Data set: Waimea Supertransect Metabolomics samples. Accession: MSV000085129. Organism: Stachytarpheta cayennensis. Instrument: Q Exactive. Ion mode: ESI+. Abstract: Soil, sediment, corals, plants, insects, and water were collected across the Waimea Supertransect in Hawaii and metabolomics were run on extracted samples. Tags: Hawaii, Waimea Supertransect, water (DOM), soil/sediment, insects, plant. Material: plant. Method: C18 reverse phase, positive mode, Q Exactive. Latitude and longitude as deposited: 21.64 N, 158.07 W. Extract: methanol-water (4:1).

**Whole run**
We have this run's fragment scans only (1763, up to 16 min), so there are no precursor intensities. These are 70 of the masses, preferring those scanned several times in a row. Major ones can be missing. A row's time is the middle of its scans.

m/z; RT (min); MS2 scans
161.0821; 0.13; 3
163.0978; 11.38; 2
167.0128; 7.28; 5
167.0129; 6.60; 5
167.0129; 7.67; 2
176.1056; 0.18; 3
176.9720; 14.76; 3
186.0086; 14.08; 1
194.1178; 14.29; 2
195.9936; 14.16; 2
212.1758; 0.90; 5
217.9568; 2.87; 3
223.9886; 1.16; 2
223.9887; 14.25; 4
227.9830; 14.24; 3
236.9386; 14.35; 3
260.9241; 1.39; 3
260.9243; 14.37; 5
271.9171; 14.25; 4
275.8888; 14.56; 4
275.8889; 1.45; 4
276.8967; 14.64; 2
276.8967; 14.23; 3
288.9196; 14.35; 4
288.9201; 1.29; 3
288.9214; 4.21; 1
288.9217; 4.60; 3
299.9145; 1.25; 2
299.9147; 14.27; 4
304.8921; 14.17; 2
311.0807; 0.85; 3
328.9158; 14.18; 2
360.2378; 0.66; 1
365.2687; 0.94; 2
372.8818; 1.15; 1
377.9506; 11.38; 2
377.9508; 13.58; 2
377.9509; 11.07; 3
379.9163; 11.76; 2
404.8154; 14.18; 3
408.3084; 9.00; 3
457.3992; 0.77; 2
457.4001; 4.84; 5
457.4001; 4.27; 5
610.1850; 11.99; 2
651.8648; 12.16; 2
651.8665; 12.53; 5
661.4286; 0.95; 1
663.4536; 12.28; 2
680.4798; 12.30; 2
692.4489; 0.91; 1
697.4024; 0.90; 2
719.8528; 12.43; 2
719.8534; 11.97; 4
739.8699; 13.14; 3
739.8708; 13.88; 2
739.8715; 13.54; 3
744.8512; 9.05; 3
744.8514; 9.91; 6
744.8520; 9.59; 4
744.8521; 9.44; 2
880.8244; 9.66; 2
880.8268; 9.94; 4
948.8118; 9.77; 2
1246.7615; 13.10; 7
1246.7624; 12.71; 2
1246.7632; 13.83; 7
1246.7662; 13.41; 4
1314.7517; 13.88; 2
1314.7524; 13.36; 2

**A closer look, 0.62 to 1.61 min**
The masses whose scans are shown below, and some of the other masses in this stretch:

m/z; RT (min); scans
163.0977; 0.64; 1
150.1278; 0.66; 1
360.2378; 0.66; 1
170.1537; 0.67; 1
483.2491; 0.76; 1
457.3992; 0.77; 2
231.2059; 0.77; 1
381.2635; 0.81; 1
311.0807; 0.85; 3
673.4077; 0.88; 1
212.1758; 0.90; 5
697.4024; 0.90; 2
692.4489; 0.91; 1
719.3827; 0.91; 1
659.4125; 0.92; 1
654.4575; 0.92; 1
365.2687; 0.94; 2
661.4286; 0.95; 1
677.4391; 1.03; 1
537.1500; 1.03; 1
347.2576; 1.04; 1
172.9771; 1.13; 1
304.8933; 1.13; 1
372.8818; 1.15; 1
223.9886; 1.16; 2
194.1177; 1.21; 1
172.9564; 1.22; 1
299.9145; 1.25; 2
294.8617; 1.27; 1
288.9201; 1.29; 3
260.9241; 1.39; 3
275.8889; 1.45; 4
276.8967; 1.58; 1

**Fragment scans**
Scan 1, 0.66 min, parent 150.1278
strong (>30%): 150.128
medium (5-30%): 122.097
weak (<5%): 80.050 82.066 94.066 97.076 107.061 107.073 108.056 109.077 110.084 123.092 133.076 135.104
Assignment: Composition C10H16N+; not identified further.
Peak formulas, by exact mass:
- 80.050: C5H6N+ loss of C5H10
- 82.066: C5H8N+ loss of C5H8
- 94.066: C6H8N+ loss of C4H8
- 107.073: C7H9N+•
- 122.097: C8H12N+ loss of C2H4
- 150.128: precursor

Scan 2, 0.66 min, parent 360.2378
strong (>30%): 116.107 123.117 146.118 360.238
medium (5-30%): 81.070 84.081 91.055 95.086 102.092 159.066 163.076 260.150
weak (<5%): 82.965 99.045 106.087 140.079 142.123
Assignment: Composition C18H34NO6+; not identified further.
Peak formulas, by exact mass:
- 81.070: C6H9+
- 84.081: C5H10N+
- 91.055: C7H7+
- 95.086: C7H11+
- 99.045: C5H7O2+
- 102.092: C5H12NO+
- 106.087: C4H12NO2+
- 116.107: C6H14NO+
- 123.117: C9H15+
- 142.123: C8H16NO+
- 146.118: C7H16NO2+
- 159.066: C7H11O4+
- 163.076: C10H11O2+
- 260.150: C12H22NO5+ loss of C6H12O
- 360.238: precursor

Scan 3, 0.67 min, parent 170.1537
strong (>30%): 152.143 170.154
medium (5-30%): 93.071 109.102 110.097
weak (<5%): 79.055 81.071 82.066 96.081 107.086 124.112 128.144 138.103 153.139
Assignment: Composition C10H20NO+; not identified further.
Peak formulas, by exact mass:
- 93.071: C7H9+
- 96.081: C6H10N+ loss of C4H10O
- 109.102: C8H13+ loss of C2H7NO
- 110.097: C7H12N+ loss of C3H8O
- 152.143: C10H18N+ loss of H2O
- 170.154: precursor

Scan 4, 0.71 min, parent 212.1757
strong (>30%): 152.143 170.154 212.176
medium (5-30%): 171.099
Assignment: Likely formula C11H21N3O ([M+H]+, ion C11H22N3O+).
Peak formulas, by exact mass:
- 152.143: C10H18N+ loss of CH4N2O
- 170.154: C10H20NO+ loss of CH2N2
- 212.176: precursor

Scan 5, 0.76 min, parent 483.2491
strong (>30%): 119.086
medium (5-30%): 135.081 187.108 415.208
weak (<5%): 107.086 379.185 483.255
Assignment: Candidate ion formulas, none certain: C27H35N2O6+ 0.53; C25H40O7P+ 0.12. Assuming C27H35N2O6+: assigned product ions: 187.108 C8H15N2O3+, 135.081 C9H11O+, 119.086 C9H11+, 107.086 C8H11+.

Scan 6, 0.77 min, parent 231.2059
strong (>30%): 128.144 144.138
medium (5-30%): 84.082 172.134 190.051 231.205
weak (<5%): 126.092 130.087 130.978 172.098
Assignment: Candidate ion formulas, none certain: C12H27N2O2+ 0.26.

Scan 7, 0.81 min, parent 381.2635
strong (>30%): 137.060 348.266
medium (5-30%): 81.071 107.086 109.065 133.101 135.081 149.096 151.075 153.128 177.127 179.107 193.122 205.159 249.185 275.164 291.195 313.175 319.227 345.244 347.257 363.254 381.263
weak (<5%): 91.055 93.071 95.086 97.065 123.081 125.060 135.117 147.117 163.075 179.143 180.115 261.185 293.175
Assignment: Level 4: C22H37O5+.
Peak formulas, by exact mass:
- 81.071: C6H9+
- 93.071: C7H9+
- 95.086: C7H11+
- 107.086: C8H11+
- 109.065: C7H9O+
- 123.081: C8H11O+
- 125.060: C7H9O2+
- 133.101: C10H13+
- 135.081: C9H11O+
- 137.060: C8H9O2+
- 149.096: C10H13O+
- 151.075: C9H11O2+
- 153.128: C10H17O+
- 163.075: C10H11O2+
- 177.127: C12H17O+
- 179.107: C11H15O2+
- 193.122: C12H17O2+ loss of C10H20O3
- 205.159: C14H21O+ loss of C8H16O4
- 249.185: C16H25O2+ loss of C6H12O3
- 261.185: C17H25O2+ loss of C5H12O3
- 291.195: C18H27O3+ loss of C4H10O2
- 319.227: C20H31O3+ loss of C2H6O2
- 345.244: C22H33O3+ loss of 2 H2O
- 363.254: C22H35O4+ loss of H2O
- 381.263: precursor

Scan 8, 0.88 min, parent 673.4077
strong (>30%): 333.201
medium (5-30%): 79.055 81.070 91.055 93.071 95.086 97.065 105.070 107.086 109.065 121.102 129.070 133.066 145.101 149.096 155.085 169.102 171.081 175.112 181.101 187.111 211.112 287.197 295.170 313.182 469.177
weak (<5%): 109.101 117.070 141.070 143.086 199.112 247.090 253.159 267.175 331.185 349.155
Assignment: Unknown.

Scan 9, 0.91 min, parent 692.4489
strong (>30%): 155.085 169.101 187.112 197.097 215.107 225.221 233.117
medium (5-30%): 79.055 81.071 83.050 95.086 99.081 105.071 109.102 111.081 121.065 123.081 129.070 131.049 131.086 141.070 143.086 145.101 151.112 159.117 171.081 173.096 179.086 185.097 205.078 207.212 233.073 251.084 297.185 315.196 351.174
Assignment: Candidate ion formulas, none certain: C35H67NO10P+ 0.67. Assuming C35H67NO10P+: peaks explained: 315.196 C20H27O3+, 297.185 C20H25O2+, 251.084 C13H16O3P+, 233.117 C14H17O3+, 225.221 C15H29O+, 215.107 C14H15O2+, 207.212 C15H27+, 197.097 C14H13O+, 187.112 C13H15O+, 185.097 C13H13O+, 179.086 C14H11+, 173.096 C12H13O+, 171.081 C12H11O+, 169.101 C13H13+, 159.117 C12H15+, 155.085 C12H11+, 151.112 C10H15O+, 145.101 C11H13+, 143.086 C11H11+, 141.070 C11H9+, 131.086 C10H11+, 131.049 C9H7O+, 129.070 C10H9+, 123.081 C8H11O+, 121.065 C8H9O+, 111.081 C7H11O+, 109.102 C8H13+, 105.071 C8H9+, 99.081 C6H11O+, 95.086 C7H11+, 83.050 C5H7O+, 81.071 C6H9+, 79.055 C6H7+.

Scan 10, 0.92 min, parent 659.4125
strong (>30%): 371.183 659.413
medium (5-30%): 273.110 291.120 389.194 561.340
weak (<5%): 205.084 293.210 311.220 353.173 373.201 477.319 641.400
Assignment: Likely formula C36H60O9 ([M+Na]+, ion C36H60NaO9+).
Peak formulas, by exact mass:
- 205.084: C10H14NaO3+
- 273.110: C14H18NaO4+
- 291.120: C14H20NaO5+
- 293.210: C16H30NaO3+
- 311.220: C16H32NaO4+
- 353.173: C20H26NaO4+
- 371.183: C20H28NaO5+
- 389.194: C20H30NaO6+
- 561.340: C30H50NaO8+ loss of C6H10O
- 659.413: precursor

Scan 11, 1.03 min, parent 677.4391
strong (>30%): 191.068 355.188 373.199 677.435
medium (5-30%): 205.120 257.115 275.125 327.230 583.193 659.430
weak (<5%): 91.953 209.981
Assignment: Candidate ion formulas, none certain: C40H62NaO7+ 0.47.

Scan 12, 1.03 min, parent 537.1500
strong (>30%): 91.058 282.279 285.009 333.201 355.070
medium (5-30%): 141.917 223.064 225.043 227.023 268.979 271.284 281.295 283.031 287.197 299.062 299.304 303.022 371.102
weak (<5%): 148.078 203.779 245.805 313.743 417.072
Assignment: Likely siloxane background ion.

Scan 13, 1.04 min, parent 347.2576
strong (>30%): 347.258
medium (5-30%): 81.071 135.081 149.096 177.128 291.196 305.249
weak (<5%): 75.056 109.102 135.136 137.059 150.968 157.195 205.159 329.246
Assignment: Composition C22H35O3+; not identified further.
Peak formulas, by exact mass:
- 81.071: C6H9+
- 109.102: C8H13+
- 135.081: C9H11O+
- 137.059: C8H9O2+
- 149.096: C10H13O+ loss of C12H22O2
- 157.195: C11H25+ loss of C11H10O3
- 177.128: C12H17O+ loss of C10H18O2
- 205.159: C14H21O+ loss of C8H14O2
- 291.196: C18H27O3+ loss of C4H8
- 305.249: C20H33O2+ loss of C2H2O
- 347.258: precursor

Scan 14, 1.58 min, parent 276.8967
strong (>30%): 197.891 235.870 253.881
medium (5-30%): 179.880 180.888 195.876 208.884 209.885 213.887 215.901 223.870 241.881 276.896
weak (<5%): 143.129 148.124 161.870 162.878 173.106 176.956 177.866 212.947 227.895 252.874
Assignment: Likely inorganic or metal-containing ion.

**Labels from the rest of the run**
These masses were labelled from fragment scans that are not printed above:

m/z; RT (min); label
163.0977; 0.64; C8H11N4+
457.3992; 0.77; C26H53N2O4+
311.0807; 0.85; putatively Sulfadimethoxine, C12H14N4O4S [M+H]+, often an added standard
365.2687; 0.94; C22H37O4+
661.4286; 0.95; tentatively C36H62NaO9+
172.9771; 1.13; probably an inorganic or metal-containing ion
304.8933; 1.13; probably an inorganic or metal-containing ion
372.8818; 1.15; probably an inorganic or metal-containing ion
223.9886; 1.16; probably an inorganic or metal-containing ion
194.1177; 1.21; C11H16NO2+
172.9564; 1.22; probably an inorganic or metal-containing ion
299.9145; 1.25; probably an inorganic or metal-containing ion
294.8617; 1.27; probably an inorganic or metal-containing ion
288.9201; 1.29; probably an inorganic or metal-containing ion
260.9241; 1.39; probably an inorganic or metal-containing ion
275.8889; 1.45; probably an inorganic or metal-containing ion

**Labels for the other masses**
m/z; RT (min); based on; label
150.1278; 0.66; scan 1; C10H16N+
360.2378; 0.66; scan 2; C18H34NO6+
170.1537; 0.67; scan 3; C10H20NO+
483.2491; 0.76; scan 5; unknown
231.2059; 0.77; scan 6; unknown
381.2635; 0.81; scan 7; C22H37O5+
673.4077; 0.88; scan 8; unknown
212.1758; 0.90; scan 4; probably C11H21N3O [M+H]+
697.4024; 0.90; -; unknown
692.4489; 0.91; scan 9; unknown
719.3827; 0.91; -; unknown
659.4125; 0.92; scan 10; probably C36H60O9 [M+Na]+
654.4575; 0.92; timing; probably [M+NH4]+ of the molecule that gives 659.4125 (C36H60O9)
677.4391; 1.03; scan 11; unknown
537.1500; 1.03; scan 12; probably a siloxane background ion
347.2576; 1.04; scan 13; C22H35O3+
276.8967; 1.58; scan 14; probably an inorganic or metal-containing ion

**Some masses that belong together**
- At 0.92 min, 2 masses probably come from one molecule, C36H60O9: 659.4125 [M+Na]+ and 654.4575 [M+NH4]+.